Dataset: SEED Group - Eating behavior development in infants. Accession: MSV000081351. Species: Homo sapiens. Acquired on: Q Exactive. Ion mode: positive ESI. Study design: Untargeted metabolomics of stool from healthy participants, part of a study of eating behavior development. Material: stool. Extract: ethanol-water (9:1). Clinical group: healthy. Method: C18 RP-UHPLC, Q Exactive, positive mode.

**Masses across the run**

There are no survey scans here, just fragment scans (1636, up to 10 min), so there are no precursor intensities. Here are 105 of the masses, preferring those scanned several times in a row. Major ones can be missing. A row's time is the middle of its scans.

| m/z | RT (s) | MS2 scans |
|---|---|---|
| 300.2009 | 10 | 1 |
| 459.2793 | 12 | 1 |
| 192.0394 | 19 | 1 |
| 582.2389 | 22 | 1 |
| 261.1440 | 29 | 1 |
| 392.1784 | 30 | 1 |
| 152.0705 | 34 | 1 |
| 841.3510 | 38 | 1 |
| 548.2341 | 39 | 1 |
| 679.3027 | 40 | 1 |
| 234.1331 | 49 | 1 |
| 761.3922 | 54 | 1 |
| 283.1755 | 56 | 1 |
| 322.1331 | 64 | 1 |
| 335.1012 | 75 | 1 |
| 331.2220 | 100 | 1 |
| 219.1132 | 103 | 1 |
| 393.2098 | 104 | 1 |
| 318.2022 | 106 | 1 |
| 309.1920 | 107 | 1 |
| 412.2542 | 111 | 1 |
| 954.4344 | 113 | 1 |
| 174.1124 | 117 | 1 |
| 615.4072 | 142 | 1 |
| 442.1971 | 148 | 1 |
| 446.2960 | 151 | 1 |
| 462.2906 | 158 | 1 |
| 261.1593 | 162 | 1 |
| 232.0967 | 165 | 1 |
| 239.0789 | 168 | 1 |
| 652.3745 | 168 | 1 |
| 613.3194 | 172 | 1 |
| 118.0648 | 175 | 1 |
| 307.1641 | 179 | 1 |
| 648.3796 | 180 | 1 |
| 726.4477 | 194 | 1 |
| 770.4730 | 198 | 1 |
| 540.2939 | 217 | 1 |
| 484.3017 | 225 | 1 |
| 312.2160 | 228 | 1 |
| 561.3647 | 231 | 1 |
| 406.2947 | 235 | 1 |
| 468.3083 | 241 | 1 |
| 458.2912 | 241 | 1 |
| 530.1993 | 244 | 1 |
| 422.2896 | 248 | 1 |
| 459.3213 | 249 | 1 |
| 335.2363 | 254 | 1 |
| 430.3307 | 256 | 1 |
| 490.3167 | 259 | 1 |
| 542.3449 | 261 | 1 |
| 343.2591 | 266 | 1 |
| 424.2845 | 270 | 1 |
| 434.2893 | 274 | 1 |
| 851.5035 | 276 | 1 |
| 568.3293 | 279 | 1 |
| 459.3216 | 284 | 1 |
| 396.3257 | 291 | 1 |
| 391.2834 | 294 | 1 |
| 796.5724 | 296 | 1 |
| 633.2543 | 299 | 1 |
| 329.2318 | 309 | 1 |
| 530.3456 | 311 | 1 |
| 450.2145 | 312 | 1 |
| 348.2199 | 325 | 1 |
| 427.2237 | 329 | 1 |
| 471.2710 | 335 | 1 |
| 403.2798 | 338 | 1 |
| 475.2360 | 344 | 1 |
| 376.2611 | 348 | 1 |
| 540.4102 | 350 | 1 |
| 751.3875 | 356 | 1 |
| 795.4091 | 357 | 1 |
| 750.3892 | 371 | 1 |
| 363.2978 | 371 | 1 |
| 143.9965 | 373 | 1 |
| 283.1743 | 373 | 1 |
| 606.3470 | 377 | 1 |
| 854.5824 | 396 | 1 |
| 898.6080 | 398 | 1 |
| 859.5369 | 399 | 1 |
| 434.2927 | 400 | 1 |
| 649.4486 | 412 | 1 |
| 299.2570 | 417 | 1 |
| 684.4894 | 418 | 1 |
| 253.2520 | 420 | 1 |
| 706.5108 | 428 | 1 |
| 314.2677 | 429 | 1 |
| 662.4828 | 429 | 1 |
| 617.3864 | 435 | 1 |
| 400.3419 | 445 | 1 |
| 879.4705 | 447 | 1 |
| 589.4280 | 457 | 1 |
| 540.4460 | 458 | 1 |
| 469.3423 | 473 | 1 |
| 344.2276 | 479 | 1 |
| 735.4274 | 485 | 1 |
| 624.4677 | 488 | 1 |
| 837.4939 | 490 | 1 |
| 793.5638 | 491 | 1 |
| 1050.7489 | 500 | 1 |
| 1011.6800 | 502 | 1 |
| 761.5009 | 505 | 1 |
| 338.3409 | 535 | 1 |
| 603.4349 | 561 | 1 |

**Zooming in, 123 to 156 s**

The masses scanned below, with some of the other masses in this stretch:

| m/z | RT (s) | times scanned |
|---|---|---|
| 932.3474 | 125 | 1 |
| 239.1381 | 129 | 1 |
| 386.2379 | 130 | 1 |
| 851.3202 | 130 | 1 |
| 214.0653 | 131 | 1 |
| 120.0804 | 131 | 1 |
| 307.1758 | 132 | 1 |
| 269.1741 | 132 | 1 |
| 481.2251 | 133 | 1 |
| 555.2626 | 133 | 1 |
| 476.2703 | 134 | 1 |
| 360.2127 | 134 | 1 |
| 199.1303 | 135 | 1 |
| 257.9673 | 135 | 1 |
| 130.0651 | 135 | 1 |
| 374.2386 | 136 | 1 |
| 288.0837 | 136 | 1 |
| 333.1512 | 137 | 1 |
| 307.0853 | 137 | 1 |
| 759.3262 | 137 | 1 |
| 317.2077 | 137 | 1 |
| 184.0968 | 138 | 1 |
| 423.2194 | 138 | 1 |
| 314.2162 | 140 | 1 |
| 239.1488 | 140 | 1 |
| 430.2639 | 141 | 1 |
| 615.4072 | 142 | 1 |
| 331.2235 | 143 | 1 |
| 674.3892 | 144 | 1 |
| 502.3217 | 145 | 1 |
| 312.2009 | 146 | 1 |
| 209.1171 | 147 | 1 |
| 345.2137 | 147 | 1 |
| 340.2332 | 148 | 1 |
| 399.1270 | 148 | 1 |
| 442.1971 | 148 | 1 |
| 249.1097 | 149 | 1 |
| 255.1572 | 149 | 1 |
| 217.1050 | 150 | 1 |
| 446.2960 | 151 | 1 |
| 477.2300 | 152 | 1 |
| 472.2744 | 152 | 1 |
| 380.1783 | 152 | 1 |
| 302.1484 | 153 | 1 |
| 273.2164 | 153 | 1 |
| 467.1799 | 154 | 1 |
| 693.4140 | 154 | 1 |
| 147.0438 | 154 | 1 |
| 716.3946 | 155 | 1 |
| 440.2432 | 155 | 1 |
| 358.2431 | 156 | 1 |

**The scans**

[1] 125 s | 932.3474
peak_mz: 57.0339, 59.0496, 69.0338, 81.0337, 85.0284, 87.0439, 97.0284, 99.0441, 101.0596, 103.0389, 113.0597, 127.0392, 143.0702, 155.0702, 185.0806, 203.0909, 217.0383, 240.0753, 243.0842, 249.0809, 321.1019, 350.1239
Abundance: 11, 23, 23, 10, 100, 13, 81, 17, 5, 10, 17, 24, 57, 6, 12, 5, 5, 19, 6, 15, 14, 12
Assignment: Fragments with one fitting formula: 155.0702 C8H11O3+, 143.0702 C7H11O3+, 127.0392 C6H7O3+, 113.0597 C6H9O2+, 103.0389 C4H7O3+, 101.0596 C5H9O2+, 99.0441 C5H7O2+, 97.0284 C5H5O2+, 87.0439 C4H7O2+, 85.0284 C4H5O2+, 81.0337 C5H5O+, 69.0338 C4H5O+, 59.0496 C3H7O+, 57.0339 C3H5O+. No formula scored well. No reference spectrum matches.

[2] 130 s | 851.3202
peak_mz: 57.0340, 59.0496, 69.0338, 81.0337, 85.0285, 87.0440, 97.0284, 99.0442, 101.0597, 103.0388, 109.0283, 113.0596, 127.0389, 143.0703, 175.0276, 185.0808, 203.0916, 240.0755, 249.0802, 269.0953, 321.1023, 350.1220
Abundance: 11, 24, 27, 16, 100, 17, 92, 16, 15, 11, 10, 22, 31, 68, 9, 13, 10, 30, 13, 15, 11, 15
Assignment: Fragments with one fitting formula: 143.0703 C7H11O3+, 127.0389 C6H7O3+, 113.0596 C6H9O2+, 109.0283 C6H5O2+, 103.0388 C4H7O3+, 101.0597 C5H9O2+, 99.0442 C5H7O2+, 97.0284 C5H5O2+, 87.0440 C4H7O2+, 85.0285 C4H5O2+, 81.0337 C5H5O+, 69.0338 C4H5O+, 59.0496 C3H7O+, 57.0340 C3H5O+. No formula scored well. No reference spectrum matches.

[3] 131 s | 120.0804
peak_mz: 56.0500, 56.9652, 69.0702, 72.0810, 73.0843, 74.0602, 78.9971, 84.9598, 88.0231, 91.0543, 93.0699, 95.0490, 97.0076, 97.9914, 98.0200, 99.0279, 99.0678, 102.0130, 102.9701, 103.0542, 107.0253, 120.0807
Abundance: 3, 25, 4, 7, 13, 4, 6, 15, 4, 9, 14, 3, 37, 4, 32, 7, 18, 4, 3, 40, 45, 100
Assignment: Best ion formula, uncertain: C8H10N+. This scan alone may not settle the call.

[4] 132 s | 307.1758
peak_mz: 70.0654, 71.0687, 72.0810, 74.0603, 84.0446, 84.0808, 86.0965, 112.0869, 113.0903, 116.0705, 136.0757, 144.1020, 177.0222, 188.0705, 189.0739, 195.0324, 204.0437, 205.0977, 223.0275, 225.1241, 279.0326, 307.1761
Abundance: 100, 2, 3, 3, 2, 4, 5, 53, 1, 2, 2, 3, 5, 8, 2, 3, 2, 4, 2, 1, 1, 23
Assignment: Best ion formula, uncertain: C15H23N4O3+. This ion alone may not settle the call. (p = 0.55).
Annotated peaks:
  70.0654 = C4H8N+
  86.0965 = C5H12N+
  112.0869 = C5H10N3+
  188.0705 = C11H10NO2+
  307.1761 = C15H23N4O3+ (precursor)

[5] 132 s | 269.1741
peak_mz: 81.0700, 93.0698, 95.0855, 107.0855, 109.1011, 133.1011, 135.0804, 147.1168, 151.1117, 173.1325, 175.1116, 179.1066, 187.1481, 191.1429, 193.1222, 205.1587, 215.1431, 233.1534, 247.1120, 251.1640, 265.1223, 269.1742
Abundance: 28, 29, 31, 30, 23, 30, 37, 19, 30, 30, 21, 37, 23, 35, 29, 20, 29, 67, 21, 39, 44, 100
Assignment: Neutral losses: H2O to 251.1640, 2 H2O to 233.1534, 3 H2O to 215.1431, CH2O2 + H2O to 205.1587. Fragments with one fitting formula: 151.1117 C10H15O+, 147.1168 C11H15+, 135.0804 C9H11O+, 109.1011 C8H13+, 107.0855 C8H11+, 95.0855 C7H11+, 93.0698 C7H9+, 81.0700 C6H9+. No formula scored well. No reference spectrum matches.

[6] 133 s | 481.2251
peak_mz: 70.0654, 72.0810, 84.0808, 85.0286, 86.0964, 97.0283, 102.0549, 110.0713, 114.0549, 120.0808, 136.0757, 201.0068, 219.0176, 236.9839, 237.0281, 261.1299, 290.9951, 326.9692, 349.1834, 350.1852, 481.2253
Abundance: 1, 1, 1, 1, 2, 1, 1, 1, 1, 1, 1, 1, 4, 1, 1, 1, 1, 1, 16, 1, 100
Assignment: Best ion formula, uncertain: C20H34N4NaO8+. This ion alone may not settle the call. (p = 0.55).
Annotated peaks:
  70.0654 = C4H8N+
  72.0810 = C4H10N+
  84.0808 = C5H10N+
  86.0964 = C5H12N+
  114.0549 = C5H8NO2+
  120.0808 = C8H10N+
  136.0757 = C8H10NO+
  481.2253 = C20H34N4NaO8+ (precursor)

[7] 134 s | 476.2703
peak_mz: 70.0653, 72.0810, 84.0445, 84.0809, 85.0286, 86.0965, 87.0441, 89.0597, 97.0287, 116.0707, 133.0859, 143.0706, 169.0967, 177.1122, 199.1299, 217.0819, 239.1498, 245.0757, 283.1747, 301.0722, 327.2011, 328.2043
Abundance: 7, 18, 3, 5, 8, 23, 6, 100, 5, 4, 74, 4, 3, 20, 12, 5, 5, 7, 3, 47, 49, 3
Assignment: Best ion formula, uncertain: C19H42NO12+. (p = 0.81).
Annotated peaks:
  85.0286 = C4H5O2+
  87.0441 = C4H7O2+
  89.0597 = C4H9O2+
  97.0287 = C5H5O2+
  143.0706 = C7H11O3+
  177.1122 = C8H17O4+
  327.2011 = C14H31O8+

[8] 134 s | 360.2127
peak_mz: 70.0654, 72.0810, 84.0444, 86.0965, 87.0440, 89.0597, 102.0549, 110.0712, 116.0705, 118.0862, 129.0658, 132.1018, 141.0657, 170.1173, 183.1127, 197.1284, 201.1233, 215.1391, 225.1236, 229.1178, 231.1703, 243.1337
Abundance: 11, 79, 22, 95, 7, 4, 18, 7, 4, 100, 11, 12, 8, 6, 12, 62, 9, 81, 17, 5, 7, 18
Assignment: Tentatively Glu-Ile-Val, CCC(C)C(NC(=O)C(N)CCC(=O)O)C(=O)NC(C(=O)O)C(C)C or a related isomer (C16H29N3O6, [M+H]+). (p = 0.51). Class: Polypeptides.
Structure candidates for C16H29N3O6 [M+H]+, most likely first:
  Glu-Ile-Val, CCC(C)C(NC(=O)C(N)CCC(=O)O)C(=O)NC(C(=O)O)C(C)C 0.34
  Glu-Leu-Val, CC(C)CC(NC(=O)C(N)CCC(=O)O)C(=O)NC(C(=O)O)C(C)C 0.09
  not listed 0.57
Annotated peaks:
  70.0654 = C4H8N+
  72.0810 = C4H10N+
  84.0444 = C4H6NO+
  86.0965 = C5H12N+
  87.0440 = C4H7O2+
  89.0597 = C4H9O2+
  102.0549 = C4H8NO2+
  110.0712 = C5H8N3+
  116.0705 = C5H10NO2+
  118.0862 = C5H12NO2+
  129.0658 = C5H9N2O2+
  132.1018 = C6H14NO2+
  141.0657 = C6H9N2O2+
  170.1173 = C9H16NO2+
  183.1127 = C9H15N2O2+
  197.1284 = C10H17N2O2+
  201.1233 = C9H17N2O3+
  215.1391 = C10H19N2O3+
  225.1236 = C11H17N2O3+
  229.1178 = C10H17N2O4+
  231.1703 = C11H23N2O3+
  243.1337 = C11H19N2O4+

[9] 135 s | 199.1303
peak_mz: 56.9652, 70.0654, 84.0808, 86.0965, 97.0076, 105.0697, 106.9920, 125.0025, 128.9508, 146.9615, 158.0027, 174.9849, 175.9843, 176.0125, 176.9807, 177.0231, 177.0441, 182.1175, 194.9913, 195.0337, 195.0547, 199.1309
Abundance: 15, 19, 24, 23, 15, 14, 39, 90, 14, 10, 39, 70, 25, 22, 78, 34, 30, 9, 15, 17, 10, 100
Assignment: No formula scored well. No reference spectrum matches.

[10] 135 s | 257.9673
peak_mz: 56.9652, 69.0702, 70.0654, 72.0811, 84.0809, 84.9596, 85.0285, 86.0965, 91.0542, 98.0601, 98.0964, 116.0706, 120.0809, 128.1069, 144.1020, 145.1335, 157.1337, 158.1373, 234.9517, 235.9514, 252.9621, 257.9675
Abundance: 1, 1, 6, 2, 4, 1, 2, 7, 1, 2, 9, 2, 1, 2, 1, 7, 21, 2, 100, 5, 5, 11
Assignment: No formula scored well. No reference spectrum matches.

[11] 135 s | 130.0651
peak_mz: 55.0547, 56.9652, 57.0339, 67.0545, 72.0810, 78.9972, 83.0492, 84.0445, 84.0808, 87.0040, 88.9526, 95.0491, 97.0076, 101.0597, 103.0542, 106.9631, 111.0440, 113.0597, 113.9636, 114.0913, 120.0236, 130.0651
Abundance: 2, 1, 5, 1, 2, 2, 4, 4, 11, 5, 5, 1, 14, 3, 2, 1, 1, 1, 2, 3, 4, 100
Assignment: Best ion formula, uncertain: C9H8N+. May be an in-source fragment.

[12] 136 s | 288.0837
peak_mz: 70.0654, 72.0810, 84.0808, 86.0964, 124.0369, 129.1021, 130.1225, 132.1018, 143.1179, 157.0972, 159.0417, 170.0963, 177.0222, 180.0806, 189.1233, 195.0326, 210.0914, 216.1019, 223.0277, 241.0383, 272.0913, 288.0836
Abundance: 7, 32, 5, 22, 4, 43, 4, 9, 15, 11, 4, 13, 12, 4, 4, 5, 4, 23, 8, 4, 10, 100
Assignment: Composition C13H15NNaO5+; not identified further.

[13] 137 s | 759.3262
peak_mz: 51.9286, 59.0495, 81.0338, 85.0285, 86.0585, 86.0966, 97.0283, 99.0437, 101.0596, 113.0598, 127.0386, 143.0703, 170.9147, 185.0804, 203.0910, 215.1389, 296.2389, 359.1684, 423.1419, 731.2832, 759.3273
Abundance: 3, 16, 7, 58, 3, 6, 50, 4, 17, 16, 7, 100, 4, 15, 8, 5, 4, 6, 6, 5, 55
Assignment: Fragments with one fitting formula: 143.0703 C7H11O3+, 113.0598 C6H9O2+, 101.0596 C5H9O2+, 97.0283 C5H5O2+, 86.0966 C5H12N+, 85.0285 C4H5O2+, 81.0338 C5H5O+, 59.0495 C3H7O+. Ranked ion formulas (unconfirmed): C45H47N2O9+, score 0.20. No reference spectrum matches.

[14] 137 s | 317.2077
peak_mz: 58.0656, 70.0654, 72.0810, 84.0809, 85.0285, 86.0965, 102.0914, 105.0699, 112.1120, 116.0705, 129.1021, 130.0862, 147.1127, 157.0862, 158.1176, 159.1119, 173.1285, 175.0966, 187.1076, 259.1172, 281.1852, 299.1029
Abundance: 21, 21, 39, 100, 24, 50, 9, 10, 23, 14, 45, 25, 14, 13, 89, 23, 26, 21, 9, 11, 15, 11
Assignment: Fragments with one fitting formula: 173.1285 C8H17N2O2+, 158.1176 C8H16NO2+, 157.0862 C8H13O3+, 147.1127 C6H15N2O2+, 130.0862 C6H12NO2+, 129.1021 C6H13N2O+, 116.0705 C5H10NO2+, 112.1120 C7H14N+, 105.0699 C8H9+, 102.0914 C5H12NO+, 86.0965 C5H12N+, 85.0285 C4H5O2+, 84.0809 C5H10N+, 72.0810 C4H10N+, 70.0654 C4H8N+, 58.0656 C3H8N+. Commonly read as 86.0965 (leucine or isoleucine immonium), 84.0809 (lysine or pipecolate immonium), 70.0654 (proline immonium), though other structures fit. Ranked ion formulas (unconfirmed): C15H29N2O5+, score 0.48. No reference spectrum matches.

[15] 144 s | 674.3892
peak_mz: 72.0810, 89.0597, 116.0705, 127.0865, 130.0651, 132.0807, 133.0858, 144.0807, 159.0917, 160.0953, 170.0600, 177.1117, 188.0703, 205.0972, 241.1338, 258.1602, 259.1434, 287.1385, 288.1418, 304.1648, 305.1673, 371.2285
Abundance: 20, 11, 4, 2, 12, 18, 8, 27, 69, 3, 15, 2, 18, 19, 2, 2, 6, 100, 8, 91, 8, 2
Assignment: Fragments with one fitting formula: 159.0917 C10H11N2+, 144.0807 C10H10N+, 132.0807 C9H10N+, 130.0651 C9H8N+, 89.0597 C4H9O2+, 72.0810 C4H10N+. Commonly read as 159.0917 (tryptophan immonium), though other structures fit. No formula scored well. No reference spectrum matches.

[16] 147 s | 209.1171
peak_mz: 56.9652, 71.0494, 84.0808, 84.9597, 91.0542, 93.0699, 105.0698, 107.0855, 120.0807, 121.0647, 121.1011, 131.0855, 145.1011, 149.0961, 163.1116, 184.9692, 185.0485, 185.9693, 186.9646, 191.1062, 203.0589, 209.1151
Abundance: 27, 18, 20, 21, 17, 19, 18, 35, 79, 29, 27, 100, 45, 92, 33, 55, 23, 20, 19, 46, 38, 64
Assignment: Neutral losses: H2O to 191.1062, CH2O2 to 163.1116, C2H4O2 to 149.0961, CH2O2 + H2O to 145.1011. Fragments with one fitting formula: 163.1116 C11H15O+, 149.0961 C10H13O+, 145.1011 C11H13+, 131.0855 C10H11+, 121.1011 C9H13+, 121.0647 C8H9O+, 107.0855 C8H11+, 105.0698 C8H9+, 93.0699 C7H9+, 91.0542 C7H7+, 84.0808 C5H10N+, 71.0494 C4H7O+. Commonly read as 91.0542 (benzyl or tropylium), 84.0808 (lysine or pipecolate immonium), though other structures fit. No formula scored well. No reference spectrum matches.

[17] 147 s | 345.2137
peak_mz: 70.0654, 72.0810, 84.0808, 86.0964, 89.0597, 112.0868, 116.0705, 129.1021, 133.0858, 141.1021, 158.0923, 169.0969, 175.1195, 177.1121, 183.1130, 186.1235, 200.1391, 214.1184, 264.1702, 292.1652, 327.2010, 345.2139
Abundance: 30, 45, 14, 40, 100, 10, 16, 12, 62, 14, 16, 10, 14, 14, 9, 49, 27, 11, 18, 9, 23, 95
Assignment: Ranked ion formulas (unconfirmed): C15H29N4O5+, score 0.59. Top candidate: [M+H]+ of C15H28N4O5. Under C15H29N4O5+: assigned product ions: 327.2010 C15H27N4O4+, 292.1652 C15H22N3O3+, 264.1702 C14H22N3O2+, 214.1184 C9H16N3O3+, 200.1391 C9H18N3O2+, 186.1235 C8H16N3O2+, 183.1130 C9H15N2O2+, 177.1121 C8H17O4+, 175.1195 C6H15N4O2+, 169.0969 C8H13N2O2+, 158.0923 C6H12N3O2+, 141.1021 C7H13N2O+, 129.1021 C6H13N2O+, 116.0705 C5H10NO2+, 112.0868 C5H10N3+, 89.0597 C4H9O2+, 86.0964 C5H12N+, 84.0808 C5H10N+, 72.0810 C4H10N+, 70.0654 C4H8N+. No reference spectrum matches.

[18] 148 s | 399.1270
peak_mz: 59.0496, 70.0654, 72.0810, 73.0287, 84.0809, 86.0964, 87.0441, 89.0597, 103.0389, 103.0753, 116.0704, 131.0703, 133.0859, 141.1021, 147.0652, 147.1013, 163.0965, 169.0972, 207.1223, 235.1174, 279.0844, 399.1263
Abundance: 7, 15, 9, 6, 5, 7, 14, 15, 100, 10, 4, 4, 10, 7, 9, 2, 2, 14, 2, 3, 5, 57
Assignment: Probably not a sample metabolite as such: magnesium adduct ion, MgC18H21N3O6+. (p = 0.53)

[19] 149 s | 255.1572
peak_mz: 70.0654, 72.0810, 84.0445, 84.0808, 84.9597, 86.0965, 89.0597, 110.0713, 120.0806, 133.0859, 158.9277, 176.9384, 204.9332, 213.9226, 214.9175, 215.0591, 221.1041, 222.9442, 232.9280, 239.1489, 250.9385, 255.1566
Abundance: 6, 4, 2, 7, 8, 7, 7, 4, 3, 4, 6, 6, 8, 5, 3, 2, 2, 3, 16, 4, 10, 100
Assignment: Fragments with one fitting formula: 120.0806 C8H10N+, 110.0713 C5H8N3+, 89.0597 C4H9O2+, 86.0965 C5H12N+, 84.0808 C5H10N+, 72.0810 C4H10N+, 70.0654 C4H8N+. Commonly read as 120.0806 (phenylalanine immonium), 110.0713 (histidine immonium), 89.0597 (polyethylene glycol unit), though other structures fit. No formula scored well. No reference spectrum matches.

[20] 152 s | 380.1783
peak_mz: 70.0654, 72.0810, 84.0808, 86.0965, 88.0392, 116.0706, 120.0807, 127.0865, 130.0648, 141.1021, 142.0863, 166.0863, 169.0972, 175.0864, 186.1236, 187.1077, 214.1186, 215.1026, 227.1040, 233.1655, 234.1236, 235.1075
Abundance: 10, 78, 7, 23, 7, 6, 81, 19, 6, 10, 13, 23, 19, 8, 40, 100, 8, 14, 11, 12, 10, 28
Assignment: Fragments with one fitting formula: 169.0972 C8H13N2O2+, 142.0863 C7H12NO2+, 141.1021 C7H13N2O+, 130.0648 C9H8N+, 127.0865 C6H11N2O+, 120.0807 C8H10N+, 116.0706 C5H10NO2+, 88.0392 C3H6NO2+, 86.0965 C5H12N+, 84.0808 C5H10N+, 72.0810 C4H10N+, 70.0654 C4H8N+. Commonly read as 120.0807 (phenylalanine immonium), 86.0965 (leucine or isoleucine immonium), though other structures fit. Ranked ion formulas (unconfirmed): C16H27N3NaO6+, score 0.11. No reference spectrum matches.

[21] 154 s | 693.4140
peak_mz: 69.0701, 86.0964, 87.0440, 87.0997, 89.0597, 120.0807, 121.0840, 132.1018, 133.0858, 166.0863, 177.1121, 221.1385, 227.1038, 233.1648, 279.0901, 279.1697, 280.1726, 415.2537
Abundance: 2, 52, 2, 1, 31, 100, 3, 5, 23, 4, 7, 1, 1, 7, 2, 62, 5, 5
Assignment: Fragments with one fitting formula: 120.0807 C8H10N+, 89.0597 C4H9O2+, 86.0964 C5H12N+. Commonly read as 120.0807 (phenylalanine immonium), 89.0597 (polyethylene glycol unit), 86.0964 (leucine or isoleucine immonium), though other structures fit. No formula scored well. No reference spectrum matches.

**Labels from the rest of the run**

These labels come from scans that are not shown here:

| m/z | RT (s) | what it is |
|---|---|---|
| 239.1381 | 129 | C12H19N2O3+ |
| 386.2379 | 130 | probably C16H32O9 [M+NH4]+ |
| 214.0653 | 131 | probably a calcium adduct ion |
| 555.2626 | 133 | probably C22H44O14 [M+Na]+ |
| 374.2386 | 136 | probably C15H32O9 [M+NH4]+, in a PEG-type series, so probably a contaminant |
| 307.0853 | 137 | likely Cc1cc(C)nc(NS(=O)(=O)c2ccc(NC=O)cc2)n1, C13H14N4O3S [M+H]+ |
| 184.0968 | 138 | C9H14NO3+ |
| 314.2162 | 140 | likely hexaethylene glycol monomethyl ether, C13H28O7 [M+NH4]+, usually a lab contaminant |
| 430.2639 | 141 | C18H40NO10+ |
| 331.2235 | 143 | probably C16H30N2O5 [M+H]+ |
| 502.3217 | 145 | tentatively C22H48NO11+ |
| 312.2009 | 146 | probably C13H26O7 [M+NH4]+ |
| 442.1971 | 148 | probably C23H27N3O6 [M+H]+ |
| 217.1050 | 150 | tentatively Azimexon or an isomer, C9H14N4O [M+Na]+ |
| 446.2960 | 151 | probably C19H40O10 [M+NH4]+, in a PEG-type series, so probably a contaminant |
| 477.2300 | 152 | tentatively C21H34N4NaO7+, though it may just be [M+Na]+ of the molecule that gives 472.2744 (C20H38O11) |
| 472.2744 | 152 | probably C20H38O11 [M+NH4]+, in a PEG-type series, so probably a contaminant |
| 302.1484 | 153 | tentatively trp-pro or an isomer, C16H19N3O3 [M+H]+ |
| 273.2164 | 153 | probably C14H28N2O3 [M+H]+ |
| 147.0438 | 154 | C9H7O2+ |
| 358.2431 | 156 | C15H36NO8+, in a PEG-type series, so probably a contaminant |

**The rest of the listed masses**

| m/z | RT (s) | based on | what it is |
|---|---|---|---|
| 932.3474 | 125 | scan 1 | unassigned |
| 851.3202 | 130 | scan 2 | unassigned |
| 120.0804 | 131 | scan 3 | tentatively C8H10N+ |
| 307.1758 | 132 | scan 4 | tentatively C15H23N4O3+ |
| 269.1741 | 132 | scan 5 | unassigned |
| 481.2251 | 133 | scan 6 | tentatively C20H34N4NaO8+ |
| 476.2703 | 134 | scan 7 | tentatively C19H42NO12+ |
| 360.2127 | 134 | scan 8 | tentatively Glu-Ile-Val or an isomer, C16H29N3O6 [M+H]+ |
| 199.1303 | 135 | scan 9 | unassigned |
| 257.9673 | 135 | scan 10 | unassigned |
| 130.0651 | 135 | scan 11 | tentatively C9H8N+ |
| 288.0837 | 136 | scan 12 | probably C13H15NNaO5+ |
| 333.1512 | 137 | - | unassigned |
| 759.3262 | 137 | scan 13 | unassigned |
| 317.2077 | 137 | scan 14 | unassigned |
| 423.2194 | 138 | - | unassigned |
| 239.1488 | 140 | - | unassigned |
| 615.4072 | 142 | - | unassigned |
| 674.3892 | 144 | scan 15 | unassigned |
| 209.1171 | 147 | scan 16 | unassigned |
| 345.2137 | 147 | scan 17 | unassigned |
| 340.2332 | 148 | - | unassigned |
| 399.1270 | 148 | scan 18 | probably a magnesium adduct ion |
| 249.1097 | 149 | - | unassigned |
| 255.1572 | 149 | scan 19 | unassigned |
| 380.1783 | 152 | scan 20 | unassigned |
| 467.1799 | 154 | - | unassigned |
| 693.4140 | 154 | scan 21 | unassigned |
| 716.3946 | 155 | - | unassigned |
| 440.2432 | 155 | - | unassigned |